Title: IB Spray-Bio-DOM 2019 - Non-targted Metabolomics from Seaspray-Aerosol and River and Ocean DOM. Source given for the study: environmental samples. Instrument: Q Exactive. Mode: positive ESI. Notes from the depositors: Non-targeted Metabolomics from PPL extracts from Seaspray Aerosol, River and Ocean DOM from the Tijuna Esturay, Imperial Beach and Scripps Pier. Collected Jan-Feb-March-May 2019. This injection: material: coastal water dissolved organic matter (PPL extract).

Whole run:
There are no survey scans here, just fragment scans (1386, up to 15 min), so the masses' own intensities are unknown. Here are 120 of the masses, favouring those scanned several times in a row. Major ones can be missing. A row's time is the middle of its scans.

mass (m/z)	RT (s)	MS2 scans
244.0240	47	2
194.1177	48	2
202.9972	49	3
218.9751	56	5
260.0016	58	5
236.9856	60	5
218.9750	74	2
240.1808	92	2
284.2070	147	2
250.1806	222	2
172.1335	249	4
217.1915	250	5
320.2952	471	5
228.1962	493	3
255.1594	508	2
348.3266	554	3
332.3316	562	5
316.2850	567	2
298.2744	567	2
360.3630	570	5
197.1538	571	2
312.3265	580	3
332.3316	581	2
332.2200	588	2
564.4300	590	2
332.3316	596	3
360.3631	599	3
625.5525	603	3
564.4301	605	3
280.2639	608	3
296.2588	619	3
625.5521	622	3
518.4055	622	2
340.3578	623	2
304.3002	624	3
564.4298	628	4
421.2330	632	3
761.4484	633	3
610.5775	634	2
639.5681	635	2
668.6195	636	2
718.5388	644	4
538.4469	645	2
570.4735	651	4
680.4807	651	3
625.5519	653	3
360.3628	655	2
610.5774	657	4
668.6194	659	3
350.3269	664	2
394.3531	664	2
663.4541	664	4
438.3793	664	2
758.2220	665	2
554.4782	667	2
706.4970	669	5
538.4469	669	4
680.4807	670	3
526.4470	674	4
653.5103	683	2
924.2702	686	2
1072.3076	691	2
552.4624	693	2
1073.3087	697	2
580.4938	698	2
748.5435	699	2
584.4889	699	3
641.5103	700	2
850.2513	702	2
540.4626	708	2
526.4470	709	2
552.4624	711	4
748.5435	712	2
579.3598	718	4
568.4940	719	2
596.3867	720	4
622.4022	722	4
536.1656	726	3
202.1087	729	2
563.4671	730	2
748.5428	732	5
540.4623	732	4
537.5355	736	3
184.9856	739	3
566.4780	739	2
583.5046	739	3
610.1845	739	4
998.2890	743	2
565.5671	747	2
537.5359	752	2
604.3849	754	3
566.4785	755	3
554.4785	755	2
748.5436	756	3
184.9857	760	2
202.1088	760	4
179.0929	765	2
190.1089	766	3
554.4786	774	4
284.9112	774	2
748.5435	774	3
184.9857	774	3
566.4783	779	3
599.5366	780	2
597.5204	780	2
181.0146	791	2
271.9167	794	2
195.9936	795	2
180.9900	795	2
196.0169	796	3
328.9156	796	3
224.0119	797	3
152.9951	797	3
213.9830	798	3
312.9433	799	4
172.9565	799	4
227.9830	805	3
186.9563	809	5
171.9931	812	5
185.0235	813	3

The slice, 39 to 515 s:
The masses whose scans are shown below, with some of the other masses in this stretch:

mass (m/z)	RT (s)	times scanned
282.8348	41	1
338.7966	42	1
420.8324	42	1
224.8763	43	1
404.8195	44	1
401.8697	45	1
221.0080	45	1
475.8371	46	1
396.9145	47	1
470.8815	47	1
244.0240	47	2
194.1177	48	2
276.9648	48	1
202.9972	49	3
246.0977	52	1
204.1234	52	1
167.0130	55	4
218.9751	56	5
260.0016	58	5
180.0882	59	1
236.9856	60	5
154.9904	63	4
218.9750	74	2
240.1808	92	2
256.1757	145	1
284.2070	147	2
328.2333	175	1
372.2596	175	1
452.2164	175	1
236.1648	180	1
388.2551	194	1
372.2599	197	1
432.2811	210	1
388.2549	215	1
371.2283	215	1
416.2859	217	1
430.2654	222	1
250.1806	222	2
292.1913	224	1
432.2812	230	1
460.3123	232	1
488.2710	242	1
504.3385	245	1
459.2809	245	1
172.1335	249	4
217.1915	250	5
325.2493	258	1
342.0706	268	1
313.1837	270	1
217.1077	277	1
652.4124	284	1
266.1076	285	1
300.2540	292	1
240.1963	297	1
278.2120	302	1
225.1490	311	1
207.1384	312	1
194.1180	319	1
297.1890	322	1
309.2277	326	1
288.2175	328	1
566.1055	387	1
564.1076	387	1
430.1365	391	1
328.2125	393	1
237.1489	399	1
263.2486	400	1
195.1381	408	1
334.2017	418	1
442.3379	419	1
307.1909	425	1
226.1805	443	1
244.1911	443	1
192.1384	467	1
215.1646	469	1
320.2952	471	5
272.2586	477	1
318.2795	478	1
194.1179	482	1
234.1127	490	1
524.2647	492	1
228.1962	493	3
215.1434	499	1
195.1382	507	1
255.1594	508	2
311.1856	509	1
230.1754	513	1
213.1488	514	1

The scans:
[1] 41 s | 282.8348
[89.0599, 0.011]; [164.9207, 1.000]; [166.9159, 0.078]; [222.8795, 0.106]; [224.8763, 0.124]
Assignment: Reads as inorganic or metal-containing ion. Confidence 0.80.

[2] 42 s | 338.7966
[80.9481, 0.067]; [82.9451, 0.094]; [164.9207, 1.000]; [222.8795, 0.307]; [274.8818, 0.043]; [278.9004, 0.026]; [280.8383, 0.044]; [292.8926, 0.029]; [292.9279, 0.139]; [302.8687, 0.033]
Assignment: Reads as inorganic or metal-containing ion. Confidence 0.80.

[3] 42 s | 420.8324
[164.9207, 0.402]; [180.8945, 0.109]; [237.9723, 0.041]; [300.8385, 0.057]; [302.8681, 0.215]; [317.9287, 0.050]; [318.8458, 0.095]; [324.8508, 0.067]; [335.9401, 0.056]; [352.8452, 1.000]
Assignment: Reads as inorganic or metal-containing ion. Confidence 0.80.

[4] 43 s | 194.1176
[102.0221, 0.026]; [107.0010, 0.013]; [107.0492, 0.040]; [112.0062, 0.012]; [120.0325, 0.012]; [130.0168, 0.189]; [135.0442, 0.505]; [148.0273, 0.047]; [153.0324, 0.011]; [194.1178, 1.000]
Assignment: Tentative composition C11H16NO2+. Confidence 0.58.
Peak formulas, by exact mass:
  194.1178 C11H16NO2+ precursor
  135.0442 C8H7O2+ loss of C3H9N
  107.0492 C7H7O+ loss of C4H9NO
Structure candidates for C11H16NO2 [M]+, most likely first:
  (4-carboxyphenyl)methyl-trimethylazanium, C[N+](C)(C)Cc1ccc(C(=O)O)cc1: 0.26
  something else: 0.74

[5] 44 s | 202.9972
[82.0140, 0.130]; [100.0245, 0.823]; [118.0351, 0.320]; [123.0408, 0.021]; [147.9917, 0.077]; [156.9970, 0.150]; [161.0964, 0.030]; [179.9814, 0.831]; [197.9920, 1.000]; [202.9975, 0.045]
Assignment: Likely magnesium adduct ion: MgC4H7N2O4S+. Confidence 0.50.

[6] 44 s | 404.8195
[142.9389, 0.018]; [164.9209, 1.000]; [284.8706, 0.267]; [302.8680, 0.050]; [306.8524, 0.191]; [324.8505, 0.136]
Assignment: Reads as inorganic or metal-containing ion. Confidence 0.80.

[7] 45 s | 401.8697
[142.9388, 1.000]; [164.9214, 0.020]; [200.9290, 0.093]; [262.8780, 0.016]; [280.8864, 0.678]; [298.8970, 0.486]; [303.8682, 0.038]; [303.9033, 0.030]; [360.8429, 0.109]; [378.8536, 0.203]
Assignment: Reads as inorganic or metal-containing ion. Confidence 0.80.

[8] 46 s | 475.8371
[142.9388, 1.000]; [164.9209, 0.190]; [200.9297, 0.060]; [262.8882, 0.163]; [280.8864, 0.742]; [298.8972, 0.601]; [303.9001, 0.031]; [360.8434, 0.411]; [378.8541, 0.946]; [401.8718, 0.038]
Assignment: Reads as inorganic or metal-containing ion. Confidence 0.80.

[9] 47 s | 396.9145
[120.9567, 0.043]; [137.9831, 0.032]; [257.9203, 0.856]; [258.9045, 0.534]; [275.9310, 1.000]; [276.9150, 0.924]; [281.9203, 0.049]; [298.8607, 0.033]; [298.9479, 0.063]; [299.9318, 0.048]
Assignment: Reads as inorganic or metal-containing ion. Confidence 0.65.

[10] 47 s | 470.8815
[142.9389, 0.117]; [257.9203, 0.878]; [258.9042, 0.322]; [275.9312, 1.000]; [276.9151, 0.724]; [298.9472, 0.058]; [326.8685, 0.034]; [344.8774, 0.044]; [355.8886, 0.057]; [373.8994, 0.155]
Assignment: Reads as inorganic or metal-containing ion. Confidence 0.80.

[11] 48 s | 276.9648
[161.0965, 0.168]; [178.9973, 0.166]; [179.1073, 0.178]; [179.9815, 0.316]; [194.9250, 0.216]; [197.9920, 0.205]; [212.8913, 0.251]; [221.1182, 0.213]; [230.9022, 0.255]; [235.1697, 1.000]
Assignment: Unknown.

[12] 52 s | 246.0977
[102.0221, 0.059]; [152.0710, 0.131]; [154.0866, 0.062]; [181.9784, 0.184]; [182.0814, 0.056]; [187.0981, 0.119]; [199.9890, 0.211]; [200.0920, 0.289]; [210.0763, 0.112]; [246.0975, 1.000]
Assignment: Tentatively Mycosporine glycine, COC1=C(NCC(=O)O)CC(O)(CO)CC1=O or a related isomer (C10H15NO6, [M+H]+). Confidence 0.50. Class: Carboxylic acids and derivatives.
Peak formulas, by exact mass:
  246.0975 C10H16NO6+ precursor
  210.0763 C10H12NO4+ loss of 2 H2O
  200.0920 C9H14NO4+ loss of CH2O2
  182.0814 C9H12NO3+ loss of CH2O2 + H2O
  154.0866 C8H12NO2+ loss of C2H4O4
  152.0710 C8H10NO2+ loss of C2H6O4
Structure candidates for C10H15NO6 [M+H]+, most likely first:
  Mycosporine glycine, COC1=C(NCC(=O)O)CC(O)(CO)CC1=O: 0.20
  something else: 0.80

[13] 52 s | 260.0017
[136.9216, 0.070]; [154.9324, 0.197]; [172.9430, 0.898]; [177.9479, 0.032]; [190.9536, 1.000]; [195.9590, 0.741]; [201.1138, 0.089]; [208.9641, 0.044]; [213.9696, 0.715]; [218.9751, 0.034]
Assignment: Reads as inorganic or metal-containing ion. Confidence 0.80.

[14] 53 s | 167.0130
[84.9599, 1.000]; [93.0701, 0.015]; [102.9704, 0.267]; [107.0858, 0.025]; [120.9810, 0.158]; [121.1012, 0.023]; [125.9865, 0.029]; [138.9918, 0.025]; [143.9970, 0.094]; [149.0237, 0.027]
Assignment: Reads as inorganic or metal-containing ion. Confidence 0.80.

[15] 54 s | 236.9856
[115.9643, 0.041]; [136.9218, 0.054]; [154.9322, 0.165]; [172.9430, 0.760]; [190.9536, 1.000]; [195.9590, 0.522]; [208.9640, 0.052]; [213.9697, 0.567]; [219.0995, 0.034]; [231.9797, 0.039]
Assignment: Reads as inorganic or metal-containing ion. Confidence 0.80.

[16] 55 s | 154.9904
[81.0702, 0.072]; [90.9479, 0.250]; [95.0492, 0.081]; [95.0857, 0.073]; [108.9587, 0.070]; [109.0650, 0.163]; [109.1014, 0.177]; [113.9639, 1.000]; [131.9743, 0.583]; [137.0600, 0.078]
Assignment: Likely iron adduct ion: FeC4H7N2O+. Confidence 0.92.

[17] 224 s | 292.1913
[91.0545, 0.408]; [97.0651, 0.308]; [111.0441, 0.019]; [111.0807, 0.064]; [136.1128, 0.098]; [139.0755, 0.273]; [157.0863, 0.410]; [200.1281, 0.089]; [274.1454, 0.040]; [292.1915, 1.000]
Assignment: Tentative composition C17H26NO3+. Confidence 0.88. Class: Benzene and substituted derivatives.
Peak formulas, by exact mass:
  292.1915 C17H26NO3+ precursor
  200.1281 C10H18NO3+ loss of C7H8
  157.0863 C8H13O3+ loss of C9H13N
  139.0755 C8H11O2+ loss of C9H15NO
  136.1128 C9H14N+ loss of C8H12O3
  111.0807 C7H11O+ loss of C10H15NO2
  111.0441 C6H7O2+ loss of C11H19NO
  97.0651 C6H9O+ loss of C11H17NO2
  91.0545 C7H7+

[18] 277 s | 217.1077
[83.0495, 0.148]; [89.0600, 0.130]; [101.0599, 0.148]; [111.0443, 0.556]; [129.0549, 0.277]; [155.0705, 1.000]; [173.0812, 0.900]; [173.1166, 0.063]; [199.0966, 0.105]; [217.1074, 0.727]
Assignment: The ion is C10H17O5+. Confidence 0.99.
Peak formulas, by exact mass:
  217.1074 C10H17O5+ precursor
  199.0966 C10H15O4+ loss of H2O
  173.1166 C9H17O3+ loss of CO2
  173.0812 C8H13O4+ loss of C2H4O
  155.0705 C8H11O3+ loss of C2H6O2
  129.0549 C6H9O3+ loss of C4H8O2
  111.0443 C6H7O2+ loss of C4H10O3
  101.0599 C5H9O2+ loss of C5H8O3
  89.0600 C4H9O2+ loss of C6H8O3
  83.0495 C5H7O+ loss of C5H10O4

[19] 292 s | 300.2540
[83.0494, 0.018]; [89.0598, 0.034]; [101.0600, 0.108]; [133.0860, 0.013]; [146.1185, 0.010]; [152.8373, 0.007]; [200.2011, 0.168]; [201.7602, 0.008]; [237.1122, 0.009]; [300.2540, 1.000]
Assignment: The ion is C17H34NO3+. Confidence 0.99.
Peak formulas, by exact mass:
  300.2540 C17H34NO3+ precursor
  200.2011 C12H26NO+ loss of C5H8O2
  146.1185 C7H16NO2+ loss of C10H18O
  101.0600 C5H9O2+ loss of C12H25NO
  83.0494 C5H7O+

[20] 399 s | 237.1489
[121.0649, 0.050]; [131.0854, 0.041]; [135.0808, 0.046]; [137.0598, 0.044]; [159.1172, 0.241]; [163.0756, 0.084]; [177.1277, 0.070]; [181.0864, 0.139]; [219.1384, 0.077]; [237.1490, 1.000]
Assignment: The ion is C14H21O3+. Confidence 1.00.
Peak formulas, by exact mass:
  237.1490 C14H21O3+ precursor
  219.1384 C14H19O2+ loss of H2O
  181.0864 C10H13O3+ loss of C4H8
  177.1277 C12H17O+ loss of C2H4O2
  163.0756 C10H11O2+ loss of C4H10O
  159.1172 C12H15+ loss of C2H6O3
  137.0598 C8H9O2+ loss of C6H12O
  135.0808 C9H11O+ loss of C5H10O2
  131.0854 C10H11+ loss of C4H10O3
  121.0649 C8H9O+ loss of C6H12O2

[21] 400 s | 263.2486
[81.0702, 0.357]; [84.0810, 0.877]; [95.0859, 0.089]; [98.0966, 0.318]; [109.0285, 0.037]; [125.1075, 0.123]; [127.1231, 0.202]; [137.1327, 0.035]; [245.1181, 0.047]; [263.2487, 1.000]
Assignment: The ion is C17H31N2+. Confidence 0.99.
Peak formulas, by exact mass:
  263.2487 C17H31N2+ precursor
  137.1327 C10H17+ loss of C7H14N2
  127.1231 C7H15N2+ loss of C10H16
  125.1075 C7H13N2+ loss of C10H18
  98.0966 C6H12N+ loss of C11H19N
  95.0859 C7H11+ loss of C10H20N2
  84.0810 C5H10N+ loss of C12H21N
  81.0702 C6H9+ loss of C11H22N2

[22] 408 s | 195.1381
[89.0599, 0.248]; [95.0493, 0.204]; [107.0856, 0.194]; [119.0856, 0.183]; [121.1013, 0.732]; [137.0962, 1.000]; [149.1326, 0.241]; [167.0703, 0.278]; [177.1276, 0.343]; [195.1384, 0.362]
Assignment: The ion is C12H19O2+. Confidence 1.00.
Peak formulas, by exact mass:
  195.1384 C12H19O2+ precursor
  177.1276 C12H17O+ loss of H2O
  149.1326 C11H17+ loss of CH2O2
  137.0962 C9H13O+ loss of C3H6O
  121.1013 C9H13+ loss of C3H6O2
  119.0856 C9H11+ loss of C3H8O2
  107.0856 C8H11+ loss of C4H8O2
  95.0493 C6H7O+ loss of C6H12O

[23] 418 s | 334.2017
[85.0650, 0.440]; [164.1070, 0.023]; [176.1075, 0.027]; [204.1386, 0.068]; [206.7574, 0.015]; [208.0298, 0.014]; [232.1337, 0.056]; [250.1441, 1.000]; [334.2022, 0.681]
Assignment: The ion is C19H28NO4+. Confidence 0.96.
Peak formulas, by exact mass:
  334.2022 C19H28NO4+ precursor
  250.1441 C14H20NO3+ loss of C5H8O
  232.1337 C14H18NO2+ loss of C5H10O2
  204.1386 C13H18NO+ loss of C6H10O3
  85.0650 C5H9O+

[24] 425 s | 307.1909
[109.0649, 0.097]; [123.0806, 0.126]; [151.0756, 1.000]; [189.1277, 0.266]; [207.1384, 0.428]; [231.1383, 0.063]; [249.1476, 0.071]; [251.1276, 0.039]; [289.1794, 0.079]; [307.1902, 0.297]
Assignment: The ion is C18H27O4+. Confidence 1.00.
Peak formulas, by exact mass:
  307.1902 C18H27O4+ precursor
  289.1794 C18H25O3+ loss of H2O
  231.1383 C15H19O2+ loss of C3H8O2
  207.1384 C13H19O2+ loss of C5H8O2
  189.1277 C13H17O+ loss of C5H10O3
  151.0756 C9H11O2+ loss of C9H16O2
  123.0806 C8H11O+ loss of C10H16O3
  109.0649 C7H9O+ loss of C11H18O3

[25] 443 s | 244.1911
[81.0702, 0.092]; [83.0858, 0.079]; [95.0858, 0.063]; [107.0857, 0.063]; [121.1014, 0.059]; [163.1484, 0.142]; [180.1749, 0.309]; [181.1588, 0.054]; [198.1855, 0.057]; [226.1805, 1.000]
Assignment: Ion C13H26NO3+, likely [M+H]+ of C13H25NO3; structure open. Confidence 0.99. Class: Fatty Acyls.
Peak formulas, by exact mass:
  226.1805 C13H24NO2+ loss of H2O
  198.1855 C12H24NO+ loss of CH2O2
  181.1588 C12H21O+ loss of CH5NO2
  180.1749 C12H22N+ loss of CH2O2 + H2O
  163.1484 C12H19+
  121.1014 C9H13+
  107.0857 C8H11+
  95.0858 C7H11+ loss of C6H15NO3
  83.0858 C6H11+ loss of C7H15NO3
  81.0702 C6H9+ loss of C7H17NO3
Structure candidates for C13H25NO3 [M+H]+, most likely first:
  13-amino-13-oxotridecanoic acid, NC(=O)CCCCCCCCCCCC(=O)O (in silico): 0.21
  something else: 0.79

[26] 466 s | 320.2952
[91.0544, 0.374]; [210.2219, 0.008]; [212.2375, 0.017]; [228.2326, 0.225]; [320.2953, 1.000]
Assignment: The ion is C21H38NO+. Confidence 1.00. Class: Benzene and substituted derivatives.
Peak formulas, by exact mass:
  320.2953 C21H38NO+ precursor
  228.2326 C14H30NO+ loss of C7H8
  212.2375 C14H30N+ loss of C7H8O
  91.0544 C7H7+
Structure candidates for C21H38NO [M]+, most likely first:
  benzyl-(2-hydroxydodecyl)-dimethylazanium, CCCCCCCCCCC(O)C[N+](C)(C)Cc1ccccc1: 0.18
  benzyl-(12-hydroxydodecyl)-dimethylazanium, C[N+](C)(CCCCCCCCCCCCO)Cc1ccccc1: 0.12
  benzyl-(11-hydroxydodecyl)-dimethylazanium, CC(O)CCCCCCCCCC[N+](C)(C)Cc1ccccc1: 0.05
  something else: 0.65

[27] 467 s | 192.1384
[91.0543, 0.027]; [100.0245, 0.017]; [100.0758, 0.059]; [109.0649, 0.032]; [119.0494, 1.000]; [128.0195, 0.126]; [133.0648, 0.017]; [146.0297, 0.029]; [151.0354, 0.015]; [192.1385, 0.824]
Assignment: The ion is C12H18NO+. Confidence 1.00. Class: Benzene and substituted derivatives.
Peak formulas, by exact mass:
  192.1385 C12H18NO+ precursor
  119.0494 C8H7O+ loss of C4H11N
  100.0758 C5H10NO+ loss of C7H8

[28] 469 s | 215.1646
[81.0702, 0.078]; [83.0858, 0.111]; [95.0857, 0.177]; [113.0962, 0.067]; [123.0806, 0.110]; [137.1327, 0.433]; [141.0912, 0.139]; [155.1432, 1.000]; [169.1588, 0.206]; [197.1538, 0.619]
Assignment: Ion C12H23O3+, likely [M+H]+ of C12H22O3; structure open. Confidence 0.97.
Peak formulas, by exact mass:
  197.1538 C12H21O2+ loss of H2O
  169.1588 C11H21O+ loss of CH2O2
  155.1432 C10H19O+ loss of C2H4O2
  141.0912 C8H13O2+ loss of C4H10O
  137.1327 C10H17+ loss of C2H6O3
  113.0962 C7H13O+ loss of C5H10O2
  95.0857 C7H11+ loss of C5H12O3
  83.0858 C6H11+ loss of C6H12O3
  81.0702 C6H9+ loss of C6H14O3

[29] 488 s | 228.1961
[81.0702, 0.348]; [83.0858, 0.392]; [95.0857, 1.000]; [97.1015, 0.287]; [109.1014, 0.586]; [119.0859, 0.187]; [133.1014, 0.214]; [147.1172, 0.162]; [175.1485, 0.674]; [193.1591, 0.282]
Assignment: The ion is C13H26NO2+. Confidence 1.00. Class: Fatty Acyls.
Peak formulas, by exact mass:
  193.1591 C13H21O+ loss of H2O + NH3
  175.1485 C13H19+ loss of 2 H2O + NH3
  147.1172 C11H15+
  133.1014 C10H13+
  119.0859 C9H11+
  109.1014 C8H13+ loss of C5H13NO2
  97.1015 C7H13+ loss of C6H13NO2
  95.0857 C7H11+ loss of C6H15NO2
  83.0858 C6H11+ loss of C7H15NO2
  81.0702 C6H9+ loss of C7H17NO2

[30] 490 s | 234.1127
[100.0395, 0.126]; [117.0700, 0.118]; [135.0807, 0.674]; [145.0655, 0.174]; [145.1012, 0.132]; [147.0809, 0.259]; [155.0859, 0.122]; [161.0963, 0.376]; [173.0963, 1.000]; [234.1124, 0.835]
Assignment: Ion C13H16NO3+, likely [M+H]+ of C13H15NO3; structure open. Confidence 0.96. Class: Phenol ethers.
Peak formulas, by exact mass:
  234.1124 C13H16NO3+ precursor
  173.0963 C12H13O+ loss of CH3NO2
  161.0963 C11H13O+ loss of C2H3NO2
  155.0859 C12H11+ loss of CH5NO3
  147.0809 C10H11O+ loss of C3H5NO2
  145.1012 C11H13+ loss of C2H3NO3
  145.0655 C10H9O+ loss of C3H7NO2
  135.0807 C9H11O+ loss of C4H5NO2
  117.0700 C9H9+ loss of C4H7NO3
  100.0395 C4H6NO2+ loss of C9H10O

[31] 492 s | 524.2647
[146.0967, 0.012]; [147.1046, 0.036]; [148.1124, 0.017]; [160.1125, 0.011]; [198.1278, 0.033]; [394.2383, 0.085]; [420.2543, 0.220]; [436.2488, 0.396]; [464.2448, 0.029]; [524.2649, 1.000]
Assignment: Tentative composition C30H38NO7+. Confidence 0.69.
Peak formulas, by exact mass:
  524.2649 C30H38NO7+ precursor
  464.2448 C28H34NO5+ loss of C2H4O2
  436.2488 C27H34NO4+ loss of C3H4O3
  420.2543 C27H34NO3+ loss of C3H4O4
  394.2383 C25H32NO3+ loss of C5H6O4
  198.1278 C14H16N+
  148.1124 C10H14N+

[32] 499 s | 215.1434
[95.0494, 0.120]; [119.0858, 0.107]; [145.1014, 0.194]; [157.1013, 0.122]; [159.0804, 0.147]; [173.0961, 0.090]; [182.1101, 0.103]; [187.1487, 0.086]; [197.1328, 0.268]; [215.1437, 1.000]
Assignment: The ion is C15H19O+. Confidence 1.00. Class: Prenol lipids.
Peak formulas, by exact mass:
  215.1437 C15H19O+ precursor
  197.1328 C15H17+ loss of H2O
  187.1487 C14H19+ loss of CO
  182.1101 C14H14+•
  173.0961 C12H13O+ loss of C3H6
  159.0804 C11H11O+ loss of C4H8
  157.1013 C12H13+ loss of C3H6O
  145.1014 C11H13+ loss of C4H6O
  119.0858 C9H11+ loss of C6H8O
  95.0494 C6H7O+ loss of C9H12

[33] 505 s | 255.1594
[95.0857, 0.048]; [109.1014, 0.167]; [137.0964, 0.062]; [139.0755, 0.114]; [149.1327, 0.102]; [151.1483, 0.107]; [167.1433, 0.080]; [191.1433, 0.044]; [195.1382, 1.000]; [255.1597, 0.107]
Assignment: The ion is C14H23O4+. Confidence 0.99.
Peak formulas, by exact mass:
  255.1597 C14H23O4+ precursor
  195.1382 C12H19O2+ loss of C2H4O2
  191.1433 C13H19O+ loss of CH2O2 + H2O
  167.1433 C11H19O+ loss of C3H4O3
  151.1483 C11H19+ loss of C3H4O4
  149.1327 C11H17+ loss of C3H6O4
  139.0755 C8H11O2+ loss of C6H12O2
  137.0964 C9H13O+ loss of C5H10O3
  109.1014 C8H13+ loss of C6H10O4
  95.0857 C7H11+ loss of C7H12O4

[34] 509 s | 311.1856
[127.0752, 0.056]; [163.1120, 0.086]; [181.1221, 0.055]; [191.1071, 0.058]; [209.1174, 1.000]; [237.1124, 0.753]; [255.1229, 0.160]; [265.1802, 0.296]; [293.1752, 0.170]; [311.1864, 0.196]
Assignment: The ion is C17H27O5+. Confidence 0.94.
Peak formulas, by exact mass:
  311.1864 C17H27O5+ precursor
  293.1752 C17H25O4+ loss of H2O
  265.1802 C16H25O3+ loss of CH2O2
  255.1229 C13H19O5+ loss of C4H8
  237.1124 C13H17O4+ loss of C4H10O
  209.1174 C12H17O3+ loss of C5H10O2
  191.1071 C12H15O2+ loss of C5H12O3
  181.1221 C11H17O2+ loss of C6H10O3
  163.1120 C11H15O+ loss of C6H12O4
  127.0752 C7H11O2+ loss of C10H16O3

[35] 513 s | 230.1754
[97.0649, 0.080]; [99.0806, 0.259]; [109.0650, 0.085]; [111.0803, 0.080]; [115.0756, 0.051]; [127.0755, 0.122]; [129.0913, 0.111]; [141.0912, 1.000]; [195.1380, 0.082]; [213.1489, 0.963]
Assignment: Ion C12H24NO3+, likely [M+NH4]+ of C12H20O3; structure open. Confidence 0.94.
Peak formulas, by exact mass:
  213.1489 C12H21O3+ loss of NH3
  195.1380 C12H19O2+ loss of H2O + NH3
  141.0912 C8H13O2+ loss of C4H11NO
  129.0913 C7H13O2+ loss of C5H11NO
  127.0755 C7H11O2+ loss of C5H13NO
  115.0756 C6H11O2+ loss of C6H13NO
  111.0803 C7H11O+ loss of C5H13NO2
  109.0650 C7H9O+
  99.0806 C6H11O+ loss of C6H13NO2
  97.0649 C6H9O+ loss of C6H15NO2

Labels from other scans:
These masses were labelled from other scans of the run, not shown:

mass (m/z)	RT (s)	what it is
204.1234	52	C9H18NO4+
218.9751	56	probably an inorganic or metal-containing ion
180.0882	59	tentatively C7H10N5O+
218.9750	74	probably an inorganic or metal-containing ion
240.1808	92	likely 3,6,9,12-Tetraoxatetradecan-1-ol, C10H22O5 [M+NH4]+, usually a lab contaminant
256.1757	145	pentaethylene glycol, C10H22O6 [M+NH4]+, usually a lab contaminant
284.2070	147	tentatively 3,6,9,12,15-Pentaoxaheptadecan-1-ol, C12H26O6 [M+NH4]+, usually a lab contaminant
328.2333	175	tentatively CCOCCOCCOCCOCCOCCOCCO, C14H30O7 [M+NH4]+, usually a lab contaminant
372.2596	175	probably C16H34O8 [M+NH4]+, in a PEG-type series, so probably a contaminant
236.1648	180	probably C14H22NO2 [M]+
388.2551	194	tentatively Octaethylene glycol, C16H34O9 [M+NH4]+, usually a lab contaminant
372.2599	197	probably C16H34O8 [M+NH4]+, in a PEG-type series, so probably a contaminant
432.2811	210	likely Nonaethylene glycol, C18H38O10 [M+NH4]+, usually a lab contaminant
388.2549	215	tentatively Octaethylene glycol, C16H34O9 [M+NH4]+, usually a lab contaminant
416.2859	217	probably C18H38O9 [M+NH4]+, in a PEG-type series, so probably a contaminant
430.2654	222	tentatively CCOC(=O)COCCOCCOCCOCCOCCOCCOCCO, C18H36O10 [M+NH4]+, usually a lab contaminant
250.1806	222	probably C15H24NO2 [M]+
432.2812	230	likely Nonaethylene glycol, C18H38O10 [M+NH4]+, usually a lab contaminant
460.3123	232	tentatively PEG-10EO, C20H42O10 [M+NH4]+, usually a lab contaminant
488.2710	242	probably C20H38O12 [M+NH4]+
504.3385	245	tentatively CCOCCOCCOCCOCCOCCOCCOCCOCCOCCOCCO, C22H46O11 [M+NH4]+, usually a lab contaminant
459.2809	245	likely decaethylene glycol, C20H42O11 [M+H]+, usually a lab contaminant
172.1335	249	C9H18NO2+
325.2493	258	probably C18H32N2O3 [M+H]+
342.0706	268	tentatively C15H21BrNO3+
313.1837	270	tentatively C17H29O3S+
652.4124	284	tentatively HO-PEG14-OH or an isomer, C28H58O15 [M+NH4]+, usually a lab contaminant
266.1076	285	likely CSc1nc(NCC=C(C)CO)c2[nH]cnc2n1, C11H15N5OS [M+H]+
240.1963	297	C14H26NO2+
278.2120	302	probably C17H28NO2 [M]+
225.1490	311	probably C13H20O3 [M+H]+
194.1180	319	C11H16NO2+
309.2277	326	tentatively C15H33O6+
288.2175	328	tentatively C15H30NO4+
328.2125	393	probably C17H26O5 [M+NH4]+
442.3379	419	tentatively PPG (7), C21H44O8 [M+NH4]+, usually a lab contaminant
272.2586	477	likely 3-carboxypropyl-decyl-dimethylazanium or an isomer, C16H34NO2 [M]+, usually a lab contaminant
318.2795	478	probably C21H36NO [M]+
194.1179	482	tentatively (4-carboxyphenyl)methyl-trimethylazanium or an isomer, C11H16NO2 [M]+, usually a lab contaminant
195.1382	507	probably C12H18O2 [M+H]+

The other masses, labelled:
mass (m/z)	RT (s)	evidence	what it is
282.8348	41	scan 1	probably an inorganic or metal-containing ion
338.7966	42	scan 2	probably an inorganic or metal-containing ion
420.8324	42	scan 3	probably an inorganic or metal-containing ion
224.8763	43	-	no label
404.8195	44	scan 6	probably an inorganic or metal-containing ion
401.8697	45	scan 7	probably an inorganic or metal-containing ion
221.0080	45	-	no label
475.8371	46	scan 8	probably an inorganic or metal-containing ion
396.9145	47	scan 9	probably an inorganic or metal-containing ion
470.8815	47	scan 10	probably an inorganic or metal-containing ion
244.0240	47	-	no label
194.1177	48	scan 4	tentatively C11H16NO2+
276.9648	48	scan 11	no label
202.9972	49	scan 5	probably a magnesium adduct ion
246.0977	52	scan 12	tentatively Mycosporine glycine or an isomer, C10H15NO6 [M+H]+
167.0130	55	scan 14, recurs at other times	probably an inorganic or metal-containing ion (perhaps background, or a peak's tail)
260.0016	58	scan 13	probably an inorganic or metal-containing ion
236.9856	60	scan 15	probably an inorganic or metal-containing ion
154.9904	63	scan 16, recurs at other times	probably an iron adduct ion (perhaps background, or a peak's tail)
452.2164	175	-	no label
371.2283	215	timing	probably [M+H]+ of the molecule that gives 388.2549 (tentatively Octaethylene glycol), usually a lab contaminant
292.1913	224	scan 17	tentatively C17H26NO3+
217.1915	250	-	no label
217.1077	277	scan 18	C10H17O5+
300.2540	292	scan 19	C17H34NO3+
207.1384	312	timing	probably [M+H-H2O]+ of the molecule that gives 225.1490 (C13H20O3)
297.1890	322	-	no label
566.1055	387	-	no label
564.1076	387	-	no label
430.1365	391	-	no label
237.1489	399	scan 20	C14H21O3+
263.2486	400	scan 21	C17H31N2+
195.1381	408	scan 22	C12H19O2+
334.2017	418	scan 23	C19H28NO4+
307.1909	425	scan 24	C18H27O4+
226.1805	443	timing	probably [M+H-H2O]+ of the molecule that gives 244.1911 (C13H25NO3)
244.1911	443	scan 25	probably C13H25NO3 [M+H]+
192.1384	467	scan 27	C12H18NO+
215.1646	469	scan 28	probably C12H22O3 [M+H]+
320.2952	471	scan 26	C21H38NO+
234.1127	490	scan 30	probably C13H15NO3 [M+H]+
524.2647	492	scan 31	tentatively C30H38NO7+
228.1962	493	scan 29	C13H26NO2+
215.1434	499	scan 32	C15H19O+
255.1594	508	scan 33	C14H23O4+
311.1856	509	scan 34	C17H27O5+
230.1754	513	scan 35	probably C12H20O3 [M+NH4]+
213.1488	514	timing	probably [M+H]+ of the molecule that gives 230.1754 (C12H20O3)

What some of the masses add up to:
- At 215 s, 2 masses probably come from one molecule, tentatively Octaethylene glycol (C16H34O9), usually a lab contaminant: 388.2549 [M+NH4]+ and 371.2283 [M+H]+.
- At 311 s, 2 masses probably come from one molecule, C13H20O3: 225.1490 [M+H]+ and 207.1384 [M+H-H2O]+.
- At 443 s, 2 masses probably come from one molecule, C13H25NO3: 244.1911 [M+H]+ and 226.1805 [M+H-H2O]+.
- At 513 s, 2 masses probably come from one molecule, C12H20O3: 230.1754 [M+NH4]+ and 213.1488 [M+H]+.